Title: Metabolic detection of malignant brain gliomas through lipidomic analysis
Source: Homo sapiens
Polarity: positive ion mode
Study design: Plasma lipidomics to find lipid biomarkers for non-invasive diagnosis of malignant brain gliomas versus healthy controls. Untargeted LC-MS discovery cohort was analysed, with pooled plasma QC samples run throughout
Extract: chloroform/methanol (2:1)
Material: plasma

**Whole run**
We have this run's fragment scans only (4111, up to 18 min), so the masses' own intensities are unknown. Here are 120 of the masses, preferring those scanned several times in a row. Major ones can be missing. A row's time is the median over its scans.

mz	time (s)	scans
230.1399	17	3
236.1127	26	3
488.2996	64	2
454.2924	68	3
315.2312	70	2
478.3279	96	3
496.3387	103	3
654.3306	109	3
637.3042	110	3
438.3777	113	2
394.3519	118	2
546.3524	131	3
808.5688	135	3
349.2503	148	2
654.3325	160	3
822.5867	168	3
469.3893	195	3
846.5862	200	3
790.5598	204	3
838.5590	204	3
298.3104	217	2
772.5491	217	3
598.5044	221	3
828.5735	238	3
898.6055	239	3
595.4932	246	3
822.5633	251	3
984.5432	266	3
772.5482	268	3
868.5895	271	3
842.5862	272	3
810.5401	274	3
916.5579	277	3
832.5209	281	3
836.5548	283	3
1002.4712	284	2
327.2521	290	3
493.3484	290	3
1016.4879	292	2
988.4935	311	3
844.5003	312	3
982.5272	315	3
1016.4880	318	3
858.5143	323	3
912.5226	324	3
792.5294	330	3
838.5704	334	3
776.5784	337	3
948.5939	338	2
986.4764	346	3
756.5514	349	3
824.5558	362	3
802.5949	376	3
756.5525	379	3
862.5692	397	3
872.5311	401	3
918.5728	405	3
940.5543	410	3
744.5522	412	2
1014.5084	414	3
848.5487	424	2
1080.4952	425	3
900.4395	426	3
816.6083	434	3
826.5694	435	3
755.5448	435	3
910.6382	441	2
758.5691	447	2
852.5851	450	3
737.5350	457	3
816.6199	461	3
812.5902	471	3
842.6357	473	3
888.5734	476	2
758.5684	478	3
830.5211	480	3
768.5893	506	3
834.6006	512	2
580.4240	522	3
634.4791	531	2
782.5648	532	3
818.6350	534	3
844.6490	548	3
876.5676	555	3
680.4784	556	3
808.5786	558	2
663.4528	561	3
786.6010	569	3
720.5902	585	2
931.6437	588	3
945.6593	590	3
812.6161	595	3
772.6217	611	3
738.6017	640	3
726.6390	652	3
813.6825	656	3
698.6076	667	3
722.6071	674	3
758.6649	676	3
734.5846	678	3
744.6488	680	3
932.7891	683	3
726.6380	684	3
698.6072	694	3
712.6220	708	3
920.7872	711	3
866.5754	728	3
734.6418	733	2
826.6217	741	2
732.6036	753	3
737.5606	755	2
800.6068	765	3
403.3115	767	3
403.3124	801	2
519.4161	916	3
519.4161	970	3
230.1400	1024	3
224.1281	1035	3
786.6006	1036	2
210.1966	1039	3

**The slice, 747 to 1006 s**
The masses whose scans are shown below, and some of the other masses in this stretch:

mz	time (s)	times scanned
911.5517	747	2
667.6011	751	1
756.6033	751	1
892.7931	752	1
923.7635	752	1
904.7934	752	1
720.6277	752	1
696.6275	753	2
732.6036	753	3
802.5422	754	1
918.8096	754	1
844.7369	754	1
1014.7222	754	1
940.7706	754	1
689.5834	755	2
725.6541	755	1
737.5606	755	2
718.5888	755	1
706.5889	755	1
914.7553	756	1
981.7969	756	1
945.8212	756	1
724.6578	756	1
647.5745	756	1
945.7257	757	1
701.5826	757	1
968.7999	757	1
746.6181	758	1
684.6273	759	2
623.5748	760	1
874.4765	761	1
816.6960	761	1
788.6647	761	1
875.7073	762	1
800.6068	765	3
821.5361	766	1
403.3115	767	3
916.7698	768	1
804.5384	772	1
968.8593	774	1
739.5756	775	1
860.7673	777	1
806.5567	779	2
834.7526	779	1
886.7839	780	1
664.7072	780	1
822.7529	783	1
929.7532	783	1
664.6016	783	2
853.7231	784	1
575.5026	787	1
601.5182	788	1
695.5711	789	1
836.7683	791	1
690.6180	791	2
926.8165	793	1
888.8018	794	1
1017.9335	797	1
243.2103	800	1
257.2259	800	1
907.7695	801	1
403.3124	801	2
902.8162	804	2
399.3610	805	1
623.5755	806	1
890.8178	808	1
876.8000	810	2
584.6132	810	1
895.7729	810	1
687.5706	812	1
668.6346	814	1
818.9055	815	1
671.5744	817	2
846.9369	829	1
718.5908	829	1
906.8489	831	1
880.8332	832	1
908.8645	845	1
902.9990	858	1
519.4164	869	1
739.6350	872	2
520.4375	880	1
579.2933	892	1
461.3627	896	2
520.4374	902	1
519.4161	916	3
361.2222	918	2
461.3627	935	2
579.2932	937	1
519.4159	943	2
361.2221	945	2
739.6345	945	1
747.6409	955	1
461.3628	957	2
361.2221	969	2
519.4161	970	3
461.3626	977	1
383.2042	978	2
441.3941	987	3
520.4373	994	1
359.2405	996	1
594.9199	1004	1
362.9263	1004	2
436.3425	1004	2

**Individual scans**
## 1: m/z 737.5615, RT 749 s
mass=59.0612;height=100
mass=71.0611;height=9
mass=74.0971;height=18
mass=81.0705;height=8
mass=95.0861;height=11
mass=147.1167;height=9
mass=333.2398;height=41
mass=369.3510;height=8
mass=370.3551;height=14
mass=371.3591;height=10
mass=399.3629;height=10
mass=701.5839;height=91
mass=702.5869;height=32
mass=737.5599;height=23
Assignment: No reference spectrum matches. Formula: undetermined. Low-mass fragments fit 95.0861 C7H11+, 81.0705 C6H9+, 74.0971 C4H12N+, 71.0611 C3H7N2+, 59.0612 C2H7N2+.

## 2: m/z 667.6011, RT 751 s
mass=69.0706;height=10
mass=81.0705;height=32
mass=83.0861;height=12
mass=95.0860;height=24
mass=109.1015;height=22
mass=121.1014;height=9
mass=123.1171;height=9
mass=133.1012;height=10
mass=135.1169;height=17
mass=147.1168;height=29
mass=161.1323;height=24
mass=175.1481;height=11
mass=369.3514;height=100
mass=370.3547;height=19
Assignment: Likely the lipid CE 18:1;O (C45H78O3, [M+H]+). Confidence 0.89.
Peak formulas, by exact mass: m/z 369.3514 C27H45+ | m/z 175.1481 C13H19+ | m/z 161.1323 C12H17+ | m/z 147.1168 C11H15+ | m/z 135.1169 C10H15+ | m/z 133.1012 C10H13+ | m/z 123.1171 C9H15+ | m/z 121.1014 C9H13+ | m/z 109.1015 C8H13+ | m/z 95.0860 C7H11+ | m/z 83.0861 C6H11+ | m/z 81.0705 C6H9+ | m/z 69.0706 C5H9+

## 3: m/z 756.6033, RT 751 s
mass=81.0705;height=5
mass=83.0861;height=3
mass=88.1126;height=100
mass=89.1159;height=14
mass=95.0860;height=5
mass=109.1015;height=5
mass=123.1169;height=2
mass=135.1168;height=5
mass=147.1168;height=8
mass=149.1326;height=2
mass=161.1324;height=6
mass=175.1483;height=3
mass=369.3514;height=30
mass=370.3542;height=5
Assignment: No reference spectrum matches. Formula: undetermined. Low-mass fragments fit 109.1015 C8H13+, 95.0860 C7H11+, 88.1126 C5H14N+.

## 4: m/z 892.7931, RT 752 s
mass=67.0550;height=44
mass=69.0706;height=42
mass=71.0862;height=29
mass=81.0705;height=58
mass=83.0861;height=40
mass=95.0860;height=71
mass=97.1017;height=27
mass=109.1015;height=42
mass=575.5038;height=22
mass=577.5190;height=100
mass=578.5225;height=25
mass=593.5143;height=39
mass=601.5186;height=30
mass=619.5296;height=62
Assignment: Ion C55H106NO7+, likely [M+NH4]+ of C55H102O7; structure open. Confidence 0.92. Class: Glycerolipids.
Peak formulas, by exact mass: m/z 619.5296 C39H71O5+ | m/z 593.5143 C37H69O5+ | m/z 577.5190 C37H69O4+ | m/z 575.5038 C37H67O4+ | m/z 109.1015 C8H13+ | m/z 97.1017 C7H13+ | m/z 95.0860 C7H11+ | m/z 83.0861 C6H11+ | m/z 81.0705 C6H9+ | m/z 71.0862 C5H11+ | m/z 69.0706 C5H9+ | m/z 67.0550 C5H7+

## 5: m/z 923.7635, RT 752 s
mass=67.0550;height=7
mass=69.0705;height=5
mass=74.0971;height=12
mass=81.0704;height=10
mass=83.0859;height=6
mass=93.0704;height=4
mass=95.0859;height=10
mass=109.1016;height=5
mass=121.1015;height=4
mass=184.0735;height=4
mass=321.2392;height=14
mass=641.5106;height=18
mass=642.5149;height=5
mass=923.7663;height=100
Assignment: Ion formula probably C57H104NaO7+.
Peak formulas, by exact mass: m/z 923.7663 C57H104NaO7+ (precursor) | m/z 641.5106 C39H70NaO5+ | m/z 321.2392 C18H34NaO3+ | m/z 121.1015 C9H13+ | m/z 109.1016 C8H13+ | m/z 95.0859 C7H11+ | m/z 93.0704 C7H9+ | m/z 83.0859 C6H11+ | m/z 81.0704 C6H9+ | m/z 69.0705 C5H9+ | m/z 67.0550 C5H7+

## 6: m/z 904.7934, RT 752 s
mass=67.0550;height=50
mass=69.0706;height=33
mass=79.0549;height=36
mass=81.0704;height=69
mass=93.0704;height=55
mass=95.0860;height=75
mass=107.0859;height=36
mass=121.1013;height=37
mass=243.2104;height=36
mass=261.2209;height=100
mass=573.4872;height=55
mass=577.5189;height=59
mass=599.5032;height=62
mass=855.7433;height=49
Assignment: Ion formula probably C56H106NO7+. Confidence 0.83.
Peak formulas, by exact mass: m/z 855.7433 C55H99O6+ | m/z 577.5189 C37H69O4+ | m/z 573.4872 C37H65O4+ | m/z 261.2209 C18H29O+ | m/z 243.2104 C18H27+ | m/z 121.1013 C9H13+ | m/z 107.0859 C8H11+ | m/z 95.0860 C7H11+ | m/z 93.0704 C7H9+ | m/z 81.0704 C6H9+ | m/z 79.0549 C6H7+ | m/z 69.0706 C5H9+ | m/z 67.0550 C5H7+

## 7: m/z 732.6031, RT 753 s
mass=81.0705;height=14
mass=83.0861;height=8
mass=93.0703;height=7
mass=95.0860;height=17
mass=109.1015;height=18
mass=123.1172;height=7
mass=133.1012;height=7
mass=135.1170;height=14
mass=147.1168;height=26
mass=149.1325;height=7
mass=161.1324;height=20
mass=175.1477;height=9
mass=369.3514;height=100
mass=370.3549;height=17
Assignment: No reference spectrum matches. Formula: undetermined. Low-mass fragments fit 149.1325 C11H17+, 135.1170 C10H15+, 133.1012 C10H13+, 123.1172 C9H15+, 109.1015 C8H13+, 95.0860 C7H11+, 93.0703 C7H9+, 83.0861 C6H11+, 81.0705 C6H9+.

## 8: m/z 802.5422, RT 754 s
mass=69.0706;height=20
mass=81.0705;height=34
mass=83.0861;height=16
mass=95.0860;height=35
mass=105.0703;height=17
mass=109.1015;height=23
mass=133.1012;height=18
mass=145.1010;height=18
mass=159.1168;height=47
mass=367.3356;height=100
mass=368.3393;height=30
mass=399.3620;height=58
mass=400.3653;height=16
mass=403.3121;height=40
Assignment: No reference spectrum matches. Formula: undetermined. Low-mass fragments fit 133.1012 C10H13+, 109.1015 C8H13+, 105.0703 C8H9+, 95.0860 C7H11+, 83.0861 C6H11+, 81.0705 C6H9+, 69.0706 C5H9+.

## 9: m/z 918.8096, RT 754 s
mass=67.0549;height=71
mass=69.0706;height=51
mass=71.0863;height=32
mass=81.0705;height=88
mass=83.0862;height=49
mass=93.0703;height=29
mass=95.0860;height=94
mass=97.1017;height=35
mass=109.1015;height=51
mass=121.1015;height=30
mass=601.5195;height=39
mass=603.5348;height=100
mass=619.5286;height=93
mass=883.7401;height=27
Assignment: Ion formula probably C57H108NO7+.
Peak formulas, by exact mass: m/z 619.5286 C39H71O5+ | m/z 603.5348 C39H71O4+ | m/z 601.5195 C39H69O4+ | m/z 121.1015 C9H13+ | m/z 109.1015 C8H13+ | m/z 97.1017 C7H13+ | m/z 95.0860 C7H11+ | m/z 93.0703 C7H9+ | m/z 83.0862 C6H11+ | m/z 81.0705 C6H9+ | m/z 71.0863 C5H11+ | m/z 69.0706 C5H9+ | m/z 67.0549 C5H7+

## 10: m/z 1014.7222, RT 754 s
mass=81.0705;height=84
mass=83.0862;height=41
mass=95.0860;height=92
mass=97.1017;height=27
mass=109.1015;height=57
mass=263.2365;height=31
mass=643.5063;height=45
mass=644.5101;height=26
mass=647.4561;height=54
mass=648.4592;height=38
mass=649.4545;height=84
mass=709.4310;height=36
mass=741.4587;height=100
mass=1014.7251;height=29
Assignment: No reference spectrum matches. Formula: undetermined. Low-mass fragments fit 109.1015 C8H13+, 97.1017 C7H13+, 95.0860 C7H11+, 83.0862 C6H11+, 81.0705 C6H9+.

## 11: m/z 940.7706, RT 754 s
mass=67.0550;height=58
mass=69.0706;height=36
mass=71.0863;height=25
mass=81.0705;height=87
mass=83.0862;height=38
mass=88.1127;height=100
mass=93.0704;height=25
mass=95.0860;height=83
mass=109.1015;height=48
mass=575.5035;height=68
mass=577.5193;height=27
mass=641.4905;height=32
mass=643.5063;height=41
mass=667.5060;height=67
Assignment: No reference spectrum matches. Formula: undetermined. Low-mass fragments fit 109.1015 C8H13+, 95.0860 C7H11+, 93.0704 C7H9+, 88.1127 C5H14N+, 83.0862 C6H11+, 81.0705 C6H9+, 71.0863 C5H11+, 69.0706 C5H9+, 67.0550 C5H7+.

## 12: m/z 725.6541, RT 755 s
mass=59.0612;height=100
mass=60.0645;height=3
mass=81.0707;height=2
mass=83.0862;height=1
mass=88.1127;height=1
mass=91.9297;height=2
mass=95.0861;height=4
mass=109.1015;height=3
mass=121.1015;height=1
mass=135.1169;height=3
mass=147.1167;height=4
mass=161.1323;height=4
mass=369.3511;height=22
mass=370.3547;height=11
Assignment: Ion formula probably C47H85N2O3+. This ion alone may not settle the call. Confidence 0.60.
Peak formulas, by exact mass: m/z 59.0612 C2H7N2+

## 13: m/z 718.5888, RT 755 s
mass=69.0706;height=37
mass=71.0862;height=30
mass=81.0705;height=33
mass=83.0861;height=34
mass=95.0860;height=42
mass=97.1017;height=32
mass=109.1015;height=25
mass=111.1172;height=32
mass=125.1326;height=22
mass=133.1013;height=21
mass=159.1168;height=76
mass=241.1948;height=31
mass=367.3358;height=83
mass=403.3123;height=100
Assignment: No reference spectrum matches. Candidate ion formulas, none certain: C44H81NO4P+ 0.15. Low-mass fragments fit 133.1013 C10H13+, 125.1326 C9H17+, 111.1172 C8H15+, 109.1015 C8H13+, 97.1017 C7H13+, 95.0860 C7H11+, 83.0861 C6H11+, 81.0705 C6H9+, 71.0862 C5H11+, 69.0706 C5H9+.

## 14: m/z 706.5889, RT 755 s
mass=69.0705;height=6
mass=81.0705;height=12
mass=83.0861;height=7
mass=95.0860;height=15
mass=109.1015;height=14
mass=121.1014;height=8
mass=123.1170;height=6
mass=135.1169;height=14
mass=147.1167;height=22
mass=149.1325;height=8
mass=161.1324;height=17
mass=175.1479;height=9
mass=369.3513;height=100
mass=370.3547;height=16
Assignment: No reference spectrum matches. Candidate ion formulas, none certain: C50H76NO+ 0.14. Low-mass fragments fit 149.1325 C11H17+, 135.1169 C10H15+, 123.1170 C9H15+, 121.1014 C9H13+, 109.1015 C8H13+, 95.0860 C7H11+, 83.0861 C6H11+, 81.0705 C6H9+, 69.0705 C5H9+.

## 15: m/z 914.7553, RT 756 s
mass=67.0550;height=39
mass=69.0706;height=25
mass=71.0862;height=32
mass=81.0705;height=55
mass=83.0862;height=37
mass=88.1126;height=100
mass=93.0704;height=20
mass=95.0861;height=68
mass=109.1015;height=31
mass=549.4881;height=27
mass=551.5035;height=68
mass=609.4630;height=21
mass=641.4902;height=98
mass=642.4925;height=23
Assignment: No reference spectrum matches. Formula: undetermined. Low-mass fragments fit 109.1015 C8H13+, 95.0861 C7H11+, 93.0704 C7H9+, 88.1126 C5H14N+, 83.0862 C6H11+, 81.0705 C6H9+, 71.0862 C5H11+, 69.0706 C5H9+, 67.0550 C5H7+.

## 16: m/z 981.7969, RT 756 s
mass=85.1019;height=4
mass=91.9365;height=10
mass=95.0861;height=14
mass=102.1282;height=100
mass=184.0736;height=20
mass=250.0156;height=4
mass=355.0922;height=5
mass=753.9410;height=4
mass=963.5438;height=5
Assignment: Ion formula probably C57H110N2O8P+.
Peak formulas, by exact mass: m/z 102.1282 C6H16N+ | m/z 95.0861 C7H11+ | m/z 85.1019 C6H13+

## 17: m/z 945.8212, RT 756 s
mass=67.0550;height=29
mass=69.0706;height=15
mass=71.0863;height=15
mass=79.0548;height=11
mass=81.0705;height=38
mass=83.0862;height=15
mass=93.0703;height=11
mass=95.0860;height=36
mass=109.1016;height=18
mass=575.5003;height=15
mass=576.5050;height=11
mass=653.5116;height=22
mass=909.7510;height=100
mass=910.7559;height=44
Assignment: Ion formula probably C58H109N2O7+. This ion alone may not settle the call. Confidence 0.71.
Peak formulas, by exact mass: m/z 653.5116 C37H69N2O7+ | m/z 576.5050 C36H66NO4+ | m/z 575.5003 C32H67N2O6+ | m/z 109.1016 C8H13+ | m/z 95.0860 C7H11+ | m/z 93.0703 C7H9+ | m/z 83.0862 C6H11+ | m/z 81.0705 C6H9+ | m/z 79.0548 C6H7+ | m/z 71.0863 C5H11+ | m/z 69.0706 C5H9+ | m/z 67.0550 C5H7+

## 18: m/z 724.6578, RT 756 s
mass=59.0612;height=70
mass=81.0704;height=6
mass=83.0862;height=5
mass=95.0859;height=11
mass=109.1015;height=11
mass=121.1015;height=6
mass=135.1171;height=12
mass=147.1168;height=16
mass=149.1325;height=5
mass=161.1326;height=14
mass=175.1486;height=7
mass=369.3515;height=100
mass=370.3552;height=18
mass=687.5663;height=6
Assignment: A weak lead: CE 21:2;O, C48H82O3, [M+NH4]+. Confidence 0.80.
Peak formulas, by exact mass: m/z 369.3515 C27H45+ | m/z 175.1486 C13H19+ | m/z 161.1326 C12H17+ | m/z 149.1325 C11H17+ | m/z 147.1168 C11H15+ | m/z 135.1171 C10H15+ | m/z 121.1015 C9H13+ | m/z 109.1015 C8H13+ | m/z 95.0859 C7H11+ | m/z 83.0862 C6H11+ | m/z 81.0704 C6H9+

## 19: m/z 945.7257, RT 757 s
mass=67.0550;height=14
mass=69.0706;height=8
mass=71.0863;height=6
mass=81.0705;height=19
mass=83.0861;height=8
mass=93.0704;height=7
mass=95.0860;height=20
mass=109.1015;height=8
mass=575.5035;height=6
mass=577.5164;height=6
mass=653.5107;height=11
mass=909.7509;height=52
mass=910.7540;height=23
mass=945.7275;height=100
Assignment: Ion formula probably C59H102KO6+. This ion alone may not settle the call. Confidence 0.70.
Peak formulas, by exact mass: m/z 945.7275 C59H102KO6+ (precursor) | m/z 575.5035 C37H67O4+ | m/z 109.1015 C8H13+ | m/z 95.0860 C7H11+ | m/z 93.0704 C7H9+ | m/z 83.0861 C6H11+ | m/z 81.0705 C6H9+ | m/z 71.0863 C5H11+ | m/z 69.0706 C5H9+ | m/z 67.0550 C5H7+

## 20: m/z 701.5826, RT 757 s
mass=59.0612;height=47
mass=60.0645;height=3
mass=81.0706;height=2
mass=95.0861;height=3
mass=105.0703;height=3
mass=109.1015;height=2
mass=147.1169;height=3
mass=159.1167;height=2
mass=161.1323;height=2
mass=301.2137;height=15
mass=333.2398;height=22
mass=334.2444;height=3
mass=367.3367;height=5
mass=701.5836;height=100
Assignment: Ion C46H78NaO3+, likely [M+Na]+ of C46H78O3; structure open.

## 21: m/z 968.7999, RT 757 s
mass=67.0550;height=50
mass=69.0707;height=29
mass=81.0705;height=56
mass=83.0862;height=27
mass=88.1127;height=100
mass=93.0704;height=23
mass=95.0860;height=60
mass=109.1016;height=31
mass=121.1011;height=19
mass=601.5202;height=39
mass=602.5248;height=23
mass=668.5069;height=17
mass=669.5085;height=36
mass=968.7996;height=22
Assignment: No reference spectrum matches. Formula: undetermined. Low-mass fragments fit 109.1016 C8H13+, 95.0860 C7H11+, 93.0704 C7H9+, 88.1127 C5H14N+, 83.0862 C6H11+, 81.0705 C6H9+, 69.0707 C5H9+, 67.0550 C5H7+.

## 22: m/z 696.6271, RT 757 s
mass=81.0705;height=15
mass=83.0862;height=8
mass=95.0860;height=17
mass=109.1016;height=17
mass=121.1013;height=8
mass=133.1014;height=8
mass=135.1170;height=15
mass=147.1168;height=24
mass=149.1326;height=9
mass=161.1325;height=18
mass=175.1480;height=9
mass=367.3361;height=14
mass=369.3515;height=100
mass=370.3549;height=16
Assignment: Comes out with scan 20, and the two masses fit one molecule, C46H78O3, as [M+Na]+ there and [M+NH4]+ here. So this ion is probably C46H82NO3+.
Peak formulas, by exact mass: m/z 369.3515 C27H45+ | m/z 367.3361 C27H43+ | m/z 175.1480 C13H19+ | m/z 161.1325 C12H17+ | m/z 149.1326 C11H17+ | m/z 147.1168 C11H15+ | m/z 135.1170 C10H15+ | m/z 133.1014 C10H13+ | m/z 121.1013 C9H13+ | m/z 109.1016 C8H13+ | m/z 95.0860 C7H11+ | m/z 83.0862 C6H11+ | m/z 81.0705 C6H9+

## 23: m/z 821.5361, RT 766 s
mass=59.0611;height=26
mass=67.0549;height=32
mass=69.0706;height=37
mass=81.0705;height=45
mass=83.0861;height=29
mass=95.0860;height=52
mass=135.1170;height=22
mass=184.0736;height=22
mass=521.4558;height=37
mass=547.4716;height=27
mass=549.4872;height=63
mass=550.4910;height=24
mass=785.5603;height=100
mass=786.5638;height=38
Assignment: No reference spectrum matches. Formula: undetermined. Losses from the precursor: HCl to 785.5603. Low-mass fragments fit 135.1170 C10H15+, 95.0860 C7H11+, 83.0861 C6H11+, 81.0705 C6H9+, 69.0706 C5H9+, 67.0549 C5H7+, 59.0611 C2H7N2+.

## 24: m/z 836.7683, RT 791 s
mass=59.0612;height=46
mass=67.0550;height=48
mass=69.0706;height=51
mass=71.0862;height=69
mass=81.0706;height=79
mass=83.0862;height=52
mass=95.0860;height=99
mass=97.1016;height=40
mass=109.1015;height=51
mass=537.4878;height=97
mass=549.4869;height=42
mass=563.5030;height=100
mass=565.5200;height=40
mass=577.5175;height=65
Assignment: Precursor ion composition C52H102NO6+; no structure assigned.
Peak formulas, by exact mass: m/z 577.5175 C37H69O4+ | m/z 565.5200 C36H69O4+ | m/z 563.5030 C36H67O4+ | m/z 549.4869 C35H65O4+ | m/z 537.4878 C34H65O4+ | m/z 109.1015 C8H13+ | m/z 97.1016 C7H13+ | m/z 95.0860 C7H11+ | m/z 83.0862 C6H11+ | m/z 81.0706 C6H9+ | m/z 71.0862 C5H11+ | m/z 69.0706 C5H9+ | m/z 67.0550 C5H7+

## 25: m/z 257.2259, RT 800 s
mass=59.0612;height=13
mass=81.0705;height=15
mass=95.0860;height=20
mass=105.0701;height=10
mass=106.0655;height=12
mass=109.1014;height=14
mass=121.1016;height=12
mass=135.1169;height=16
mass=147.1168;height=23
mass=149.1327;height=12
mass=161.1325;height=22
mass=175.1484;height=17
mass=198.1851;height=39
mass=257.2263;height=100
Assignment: Ion formula C19H29+; adduct and structure open. Confidence 0.97.
Peak formulas, by exact mass: m/z 257.2263 C19H29+ (precursor) | m/z 175.1484 C13H19+ (C6H10 lost) | m/z 161.1325 C12H17+ (C7H12 lost) | m/z 149.1327 C11H17+ (C8H12 lost) | m/z 147.1168 C11H15+ (C8H14 lost) | m/z 135.1169 C10H15+ (C9H14 lost) | m/z 121.1016 C9H13+ (C10H16 lost) | m/z 109.1014 C8H13+ (C11H16 lost) | m/z 105.0701 C8H9+ (C11H20 lost) | m/z 95.0860 C7H11+ (C12H18 lost) | m/z 81.0705 C6H9+ (C13H20 lost)
Chance of each structure: CC12C=CCC1C1CC=C3CCCCC3(C)C1CC2 as [M+H]+ (0.21) | Androstenol, CC12C=CCC1C1CCC3CC(O)CCC3(C)C1CC2 as [M+H-H2O]+ (0.07) | Androstane-3,17-diol, CC12CCC3C(CCC4CC(O)CCC43C)C1CCC2O as [M+H-2H2O]+ (0.06) | CC12CCCC=C1CCC1C2CCC2(C)C(O)CCC12 as [M+H-H2O]+ (0.04) | other (0.62)

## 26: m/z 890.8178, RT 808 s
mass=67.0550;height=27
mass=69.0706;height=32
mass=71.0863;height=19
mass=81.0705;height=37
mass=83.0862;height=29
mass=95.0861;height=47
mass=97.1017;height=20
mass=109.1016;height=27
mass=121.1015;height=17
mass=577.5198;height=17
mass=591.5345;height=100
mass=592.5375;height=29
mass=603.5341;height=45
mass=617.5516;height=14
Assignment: Level 3: TG 53:2 | C56H104O6 | [M+NH4]+.
Peak formulas, by exact mass: m/z 617.5516 C40H73O4+ | m/z 603.5341 C39H71O4+ | m/z 591.5345 C38H71O4+ | m/z 577.5198 C37H69O4+ | m/z 121.1015 C9H13+ | m/z 109.1016 C8H13+ | m/z 97.1017 C7H13+ | m/z 95.0861 C7H11+ | m/z 83.0862 C6H11+ | m/z 81.0705 C6H9+ | m/z 71.0863 C5H11+ | m/z 69.0706 C5H9+ | m/z 67.0550 C5H7+

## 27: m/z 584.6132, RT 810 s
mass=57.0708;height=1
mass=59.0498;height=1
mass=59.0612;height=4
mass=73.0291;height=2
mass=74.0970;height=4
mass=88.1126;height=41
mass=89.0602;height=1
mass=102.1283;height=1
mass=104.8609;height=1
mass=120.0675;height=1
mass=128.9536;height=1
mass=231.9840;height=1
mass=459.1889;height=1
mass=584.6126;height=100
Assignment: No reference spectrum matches. Candidate ion formulas, none certain: C41H78N+ 0.75. If C41H78N+: peaks explained: 88.1126 C5H14N+, 74.0970 C4H12N+.

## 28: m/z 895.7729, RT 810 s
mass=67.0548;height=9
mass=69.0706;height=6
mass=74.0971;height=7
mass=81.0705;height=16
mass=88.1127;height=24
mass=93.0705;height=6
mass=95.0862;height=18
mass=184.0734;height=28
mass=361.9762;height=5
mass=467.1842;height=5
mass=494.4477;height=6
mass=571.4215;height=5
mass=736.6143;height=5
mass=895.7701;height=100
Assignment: Appears at about the same time as scan 26, and the two masses fit one molecule, C56H104O6, as [M+NH4]+ there and [M+Na]+ here. From this scan alone: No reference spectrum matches. Formula: undetermined. Low-mass fragments fit 95.0862 C7H11+, 93.0705 C7H9+, 88.1127 C5H14N+, 81.0705 C6H9+, 74.0971 C4H12N+, 69.0706 C5H9+, 67.0548 C5H7+.

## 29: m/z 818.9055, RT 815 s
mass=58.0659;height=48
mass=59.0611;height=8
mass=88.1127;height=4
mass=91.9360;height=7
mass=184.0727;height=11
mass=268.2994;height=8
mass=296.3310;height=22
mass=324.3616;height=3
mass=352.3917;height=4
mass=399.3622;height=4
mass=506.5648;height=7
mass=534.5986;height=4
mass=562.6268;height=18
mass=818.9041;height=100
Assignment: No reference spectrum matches. Formula: undetermined. Low-mass fragments fit 88.1127 C5H14N+, 59.0611 C2H7N2+, 58.0659 C3H8N+.

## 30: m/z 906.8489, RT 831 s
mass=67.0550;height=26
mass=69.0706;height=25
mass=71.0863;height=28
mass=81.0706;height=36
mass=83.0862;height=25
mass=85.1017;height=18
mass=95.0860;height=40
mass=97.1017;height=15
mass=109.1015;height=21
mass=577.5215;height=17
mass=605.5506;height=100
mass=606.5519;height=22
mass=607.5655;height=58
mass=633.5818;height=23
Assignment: Ion formula C57H112NO6+; adduct and structure open. Confidence 1.00. Class: Glycerolipids.
Peak formulas, by exact mass: m/z 633.5818 C41H77O4+ | m/z 607.5655 C39H75O4+ | m/z 605.5506 C39H73O4+ | m/z 577.5215 C37H69O4+ | m/z 109.1015 C8H13+ | m/z 97.1017 C7H13+ | m/z 95.0860 C7H11+ | m/z 85.1017 C6H13+ | m/z 83.0862 C6H11+ | m/z 81.0706 C6H9+ | m/z 71.0863 C5H11+ | m/z 69.0706 C5H9+ | m/z 67.0550 C5H7+

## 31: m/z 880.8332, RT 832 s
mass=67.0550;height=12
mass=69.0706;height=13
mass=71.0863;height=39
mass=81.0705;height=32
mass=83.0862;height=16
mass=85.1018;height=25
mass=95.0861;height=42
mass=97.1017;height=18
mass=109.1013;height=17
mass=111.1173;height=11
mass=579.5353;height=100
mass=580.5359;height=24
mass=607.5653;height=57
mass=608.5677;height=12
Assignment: Ion formula C55H110NO6+; adduct and structure open. Confidence 1.00. Class: Glycerolipids.
Peak formulas, by exact mass: m/z 607.5653 C39H75O4+ | m/z 579.5353 C37H71O4+ | m/z 111.1173 C8H15+ | m/z 109.1013 C8H13+ | m/z 97.1017 C7H13+ | m/z 95.0861 C7H11+ | m/z 85.1018 C6H13+ | m/z 83.0862 C6H11+ | m/z 81.0705 C6H9+ | m/z 71.0863 C5H11+ | m/z 69.0706 C5H9+ | m/z 67.0550 C5H7+

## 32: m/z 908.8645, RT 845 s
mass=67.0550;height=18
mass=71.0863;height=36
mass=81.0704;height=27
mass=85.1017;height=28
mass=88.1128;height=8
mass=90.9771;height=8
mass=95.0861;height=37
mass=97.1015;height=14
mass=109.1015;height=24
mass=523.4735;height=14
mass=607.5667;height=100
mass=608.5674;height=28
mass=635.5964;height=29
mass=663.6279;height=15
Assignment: Ion formula C57H114NO6+; adduct and structure open. Confidence 1.00. Class: Glycerolipids.
Peak formulas, by exact mass: m/z 663.6279 C43H83O4+ | m/z 635.5964 C41H79O4+ | m/z 607.5667 C39H75O4+ | m/z 523.4735 C33H63O4+ | m/z 109.1015 C8H13+ | m/z 97.1015 C7H13+ | m/z 95.0861 C7H11+ | m/z 85.1017 C6H13+ | m/z 81.0704 C6H9+ | m/z 71.0863 C5H11+ | m/z 67.0550 C5H7+

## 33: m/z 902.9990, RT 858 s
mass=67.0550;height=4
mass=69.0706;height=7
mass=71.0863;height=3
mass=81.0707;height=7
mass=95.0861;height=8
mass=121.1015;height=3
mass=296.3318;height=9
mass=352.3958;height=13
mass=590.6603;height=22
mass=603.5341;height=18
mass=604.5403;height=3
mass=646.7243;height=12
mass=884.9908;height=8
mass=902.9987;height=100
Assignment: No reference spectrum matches. Formula: undetermined. Losses from the precursor: H2O to 884.9908. Low-mass fragments fit 121.1015 C9H13+, 95.0861 C7H11+, 81.0707 C6H9+, 71.0863 C5H11+, 69.0706 C5H9+, 67.0550 C5H7+.

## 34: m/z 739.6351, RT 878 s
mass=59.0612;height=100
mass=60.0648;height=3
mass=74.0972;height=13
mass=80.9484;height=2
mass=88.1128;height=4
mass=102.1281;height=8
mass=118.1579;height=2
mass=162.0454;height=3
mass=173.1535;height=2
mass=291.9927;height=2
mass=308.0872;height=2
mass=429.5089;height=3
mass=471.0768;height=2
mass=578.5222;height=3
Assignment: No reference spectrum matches. Formula: undetermined. Low-mass fragments fit 102.1281 C6H16N+, 74.0972 C4H12N+, 59.0612 C2H7N2+.

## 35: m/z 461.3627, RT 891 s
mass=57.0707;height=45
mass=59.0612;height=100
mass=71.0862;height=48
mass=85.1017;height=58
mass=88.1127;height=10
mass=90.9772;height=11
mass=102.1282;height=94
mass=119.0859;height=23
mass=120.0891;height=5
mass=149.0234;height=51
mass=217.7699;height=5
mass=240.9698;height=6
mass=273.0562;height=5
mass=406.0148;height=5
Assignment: Ion C29H49O4+, likely [M+H]+ of C29H48O4; structure open. Confidence 0.85.
Peak formulas, by exact mass: m/z 149.0234 C8H5O3+ | m/z 119.0859 C9H11+ | m/z 85.1017 C6H13+ | m/z 71.0862 C5H11+ | m/z 57.0707 C4H9+

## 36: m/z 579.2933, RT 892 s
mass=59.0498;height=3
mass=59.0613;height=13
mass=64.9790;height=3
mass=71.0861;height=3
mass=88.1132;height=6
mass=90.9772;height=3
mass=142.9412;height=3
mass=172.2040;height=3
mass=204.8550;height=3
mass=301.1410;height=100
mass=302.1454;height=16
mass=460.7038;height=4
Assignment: Ion formula probably C32H44NaO8+. This scan alone may not settle the call. Confidence 0.75.
Peak formulas, by exact mass: m/z 301.1410 C16H22NaO4+

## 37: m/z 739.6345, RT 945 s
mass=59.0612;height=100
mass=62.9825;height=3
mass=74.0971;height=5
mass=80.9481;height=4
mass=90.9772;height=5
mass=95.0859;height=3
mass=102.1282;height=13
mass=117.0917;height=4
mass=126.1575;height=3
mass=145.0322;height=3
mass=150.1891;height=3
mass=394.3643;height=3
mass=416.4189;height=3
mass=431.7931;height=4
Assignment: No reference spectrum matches. Formula: undetermined. Low-mass fragments fit 102.1282 C6H16N+, 74.0971 C4H12N+, 59.0612 C2H7N2+.

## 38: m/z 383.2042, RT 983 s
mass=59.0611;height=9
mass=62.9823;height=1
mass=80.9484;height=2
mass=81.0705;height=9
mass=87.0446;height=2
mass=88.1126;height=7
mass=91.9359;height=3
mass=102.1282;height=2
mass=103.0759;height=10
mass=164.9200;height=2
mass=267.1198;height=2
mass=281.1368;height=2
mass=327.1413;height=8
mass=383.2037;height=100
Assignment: Likely Tributyl citrate, CCCCOC(=O)CC(O)(CC(=O)OCCCC)C(=O)OCCCC (C18H32O7, [M+Na]+). This scan alone may not settle the call. Confidence 0.78.
Peak formulas, by exact mass: m/z 383.2037 C18H32NaO7+ (precursor) | m/z 327.1413 C14H24NaO7+ (C4H8 lost) | m/z 281.1368 C13H22NaO5+ (C5H10O2 lost) | m/z 267.1198 C12H20NaO5+ (C6H12O2 lost) | m/z 103.0759 C5H11O2+ (piece *C(=O)OCCCC) | m/z 87.0446 C4H7O2+ | m/z 81.0705 C6H9+
Chance of each structure for C18H32O7 [M+Na]+: Tributyl citrate, CCCCOC(=O)CC(O)(CC(=O)OCCCC)C(=O)OCCCC (0.78) | other (0.22)

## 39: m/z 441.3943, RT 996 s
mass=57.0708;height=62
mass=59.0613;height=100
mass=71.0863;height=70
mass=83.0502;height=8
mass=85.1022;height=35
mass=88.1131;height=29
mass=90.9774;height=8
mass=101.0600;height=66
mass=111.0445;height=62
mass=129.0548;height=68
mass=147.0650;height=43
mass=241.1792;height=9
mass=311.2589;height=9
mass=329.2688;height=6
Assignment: Ion C27H53O4+, likely [M+H]+ of C27H52O4; structure open. Confidence 0.90. Class: Fatty Acyls.
Peak formulas, by exact mass: m/z 329.2688 C19H37O4+ (C8H16 lost) | m/z 311.2589 C19H35O3+ (C8H18O lost) | m/z 241.1792 C14H25O3+ | m/z 147.0650 C6H11O4+ | m/z 129.0548 C6H9O3+ | m/z 111.0445 C6H7O2+ | m/z 101.0600 C5H9O2+ | m/z 85.1022 C6H13+ | m/z 83.0502 C5H7O+ | m/z 71.0863 C5H11+ | m/z 57.0708 C4H9+
Chance of each structure for C27H52O4 [M+H]+: CCCCCCCCCCCCCOC(=O)CCCCC(=O)OCCCCCCCC (in silico) (0.14) | other (0.86)

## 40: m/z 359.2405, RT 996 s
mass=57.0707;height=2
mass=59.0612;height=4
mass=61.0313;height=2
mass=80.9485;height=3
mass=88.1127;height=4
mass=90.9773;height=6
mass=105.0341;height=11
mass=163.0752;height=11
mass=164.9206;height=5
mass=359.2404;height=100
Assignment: Ion formula C17H36NaO6+; adduct and structure open. This ion alone may not settle the call.

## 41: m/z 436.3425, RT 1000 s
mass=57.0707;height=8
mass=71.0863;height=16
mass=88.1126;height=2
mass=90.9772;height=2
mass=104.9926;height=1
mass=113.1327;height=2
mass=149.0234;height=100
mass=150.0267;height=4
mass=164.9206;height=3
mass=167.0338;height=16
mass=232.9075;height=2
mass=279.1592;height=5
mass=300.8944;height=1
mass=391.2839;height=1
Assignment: Ion C26H46NO4+, likely [M+NH4]+ of C26H42O4; structure open. Confidence 0.92. Class: Benzene and substituted derivatives.
Peak formulas, by exact mass: m/z 279.1592 C16H23O4+ (C10H23N lost) | m/z 167.0338 C8H7O4+ | m/z 149.0234 C8H5O3+ | m/z 71.0863 C5H11+ | m/z 57.0707 C4H9+
Chance of each structure for C26H42O4 [M+NH4]+: Dinonyl phthalate, CCCCCCCCCOC(=O)c1ccccc1C(=O)OCCCCCCCCC (0.11) | Octyl decyl phthalate, CCCCCCCCCCOC(=O)c1ccccc1C(=O)OCCCCCCCC (0.05) | 1-O-heptyl 2-O-undecyl benzene-1,2-dicarboxylate, CCCCCCCCCCCOC(=O)c1ccccc1C(=O)OCCCCCCC (0.04) | bis(2-ethylheptyl) benzene-1,2-dicarboxylate, CCCCCC(CC)COC(=O)c1ccccc1C(=O)OCC(CC)CCCCC (0.03) | other (0.77)

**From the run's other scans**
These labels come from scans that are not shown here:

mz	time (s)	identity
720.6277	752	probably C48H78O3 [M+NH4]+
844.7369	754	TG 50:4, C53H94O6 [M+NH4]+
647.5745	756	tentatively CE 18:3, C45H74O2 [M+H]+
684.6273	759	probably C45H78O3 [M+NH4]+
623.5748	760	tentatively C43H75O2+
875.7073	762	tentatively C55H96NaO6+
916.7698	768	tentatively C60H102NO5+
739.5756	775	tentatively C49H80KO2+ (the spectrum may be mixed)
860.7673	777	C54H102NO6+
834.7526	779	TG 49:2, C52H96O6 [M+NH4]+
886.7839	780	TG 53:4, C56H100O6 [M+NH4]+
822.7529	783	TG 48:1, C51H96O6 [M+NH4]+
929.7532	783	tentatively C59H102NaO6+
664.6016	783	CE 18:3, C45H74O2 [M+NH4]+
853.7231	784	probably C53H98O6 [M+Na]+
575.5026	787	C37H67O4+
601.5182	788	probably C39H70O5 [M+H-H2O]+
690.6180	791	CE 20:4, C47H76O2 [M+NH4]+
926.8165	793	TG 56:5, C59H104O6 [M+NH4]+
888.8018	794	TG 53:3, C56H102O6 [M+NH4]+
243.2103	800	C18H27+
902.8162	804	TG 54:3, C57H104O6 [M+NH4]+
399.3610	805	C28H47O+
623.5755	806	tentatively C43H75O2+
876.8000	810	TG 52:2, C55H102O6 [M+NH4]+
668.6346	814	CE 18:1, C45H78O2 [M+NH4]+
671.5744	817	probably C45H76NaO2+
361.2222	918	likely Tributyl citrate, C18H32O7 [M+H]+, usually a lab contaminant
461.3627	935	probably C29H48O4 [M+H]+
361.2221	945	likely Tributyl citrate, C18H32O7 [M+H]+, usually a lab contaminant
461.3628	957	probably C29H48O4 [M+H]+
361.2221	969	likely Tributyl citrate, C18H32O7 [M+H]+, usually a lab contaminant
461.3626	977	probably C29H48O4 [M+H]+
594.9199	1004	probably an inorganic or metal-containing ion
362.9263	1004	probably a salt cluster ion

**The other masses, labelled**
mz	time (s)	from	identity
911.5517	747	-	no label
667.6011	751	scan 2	likely CE 18:1;O, C45H78O3 [M+H]+
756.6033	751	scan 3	no label
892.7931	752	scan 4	probably C55H102O7 [M+NH4]+
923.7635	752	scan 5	tentatively C57H104NaO7+
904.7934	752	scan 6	tentatively C56H106NO7+
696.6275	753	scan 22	probably C46H78O3 [M+NH4]+
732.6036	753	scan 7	no label
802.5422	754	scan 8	no label
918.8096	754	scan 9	tentatively C57H108NO7+
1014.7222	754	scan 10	no label
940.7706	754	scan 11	no label
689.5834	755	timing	probably [M+Na]+ of the molecule that gives 667.6011 (likely CE 18:1;O)
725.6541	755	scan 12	tentatively C47H85N2O3+
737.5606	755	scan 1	no label
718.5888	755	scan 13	no label
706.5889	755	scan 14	no label
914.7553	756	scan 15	no label
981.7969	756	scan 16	tentatively C57H110N2O8P+
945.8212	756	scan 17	tentatively C58H109N2O7+
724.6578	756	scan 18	tentatively CE 21:2;O, C48H82O3 [M+NH4]+
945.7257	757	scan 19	tentatively C59H102KO6+
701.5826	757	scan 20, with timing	probably [M+Na]+ of the molecule that gives 696.6275 (C46H78O3)
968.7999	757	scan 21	no label
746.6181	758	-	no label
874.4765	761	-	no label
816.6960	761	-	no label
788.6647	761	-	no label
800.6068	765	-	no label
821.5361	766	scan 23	no label
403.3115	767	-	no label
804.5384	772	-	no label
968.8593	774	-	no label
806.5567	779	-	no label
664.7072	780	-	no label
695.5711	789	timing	probably [M+Na]+ of the molecule that gives 690.6180 (CE 20:4)
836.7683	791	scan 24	C52H102NO6+
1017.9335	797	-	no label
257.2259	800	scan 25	C19H29+
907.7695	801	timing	probably [M+Na]+ of the molecule that gives 902.8162 (TG 54:3)
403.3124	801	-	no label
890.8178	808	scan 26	TG 53:2, C56H104O6 [M+NH4]+
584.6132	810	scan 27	no label
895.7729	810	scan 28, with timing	probably [M+Na]+ of the molecule that gives 890.8178 (TG 53:2)
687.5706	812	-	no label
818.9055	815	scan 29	no label
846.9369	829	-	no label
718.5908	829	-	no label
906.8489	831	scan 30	C57H112NO6+
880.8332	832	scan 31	C55H110NO6+
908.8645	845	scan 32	C57H114NO6+
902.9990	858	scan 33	no label
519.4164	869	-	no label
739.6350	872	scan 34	no label
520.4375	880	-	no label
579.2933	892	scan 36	tentatively C32H44NaO8+
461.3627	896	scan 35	probably C29H48O4 [M+H]+
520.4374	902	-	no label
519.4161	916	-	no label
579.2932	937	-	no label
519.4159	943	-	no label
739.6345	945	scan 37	no label
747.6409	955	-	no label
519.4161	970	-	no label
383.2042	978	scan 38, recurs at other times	likely Tributyl citrate, C18H32O7 [M+Na]+, usually a lab contaminant (perhaps background, or a peak's tail)
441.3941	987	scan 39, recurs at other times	probably C27H52O4 [M+H]+ (perhaps background, or a peak's tail)
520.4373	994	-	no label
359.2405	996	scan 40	probably C17H36NaO6+
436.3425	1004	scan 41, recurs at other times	probably C26H42O4 [M+NH4]+ (perhaps background, or a peak's tail)

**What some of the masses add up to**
- At 751 s, 2 masses probably come from one molecule, likely CE 18:1;O (C45H78O3): 667.6011 [M+H]+ and 689.5834 [M+Na]+.
- At 753 s, 2 masses probably come from one molecule, C46H78O3: 696.6275 [M+NH4]+ and 701.5826 [M+Na]+.
- At 791 s, 2 masses probably come from one molecule, CE 20:4 (C47H76O2): 690.6180 [M+NH4]+ and 695.5711 [M+Na]+.
- At 804 s, 2 masses probably come from one molecule, TG 54:3 (C57H104O6): 902.8162 [M+NH4]+ and 907.7695 [M+Na]+.
- At 808 s, 2 masses probably come from one molecule, TG 53:2 (C56H104O6): 890.8178 [M+NH4]+ and 895.7729 [M+Na]+.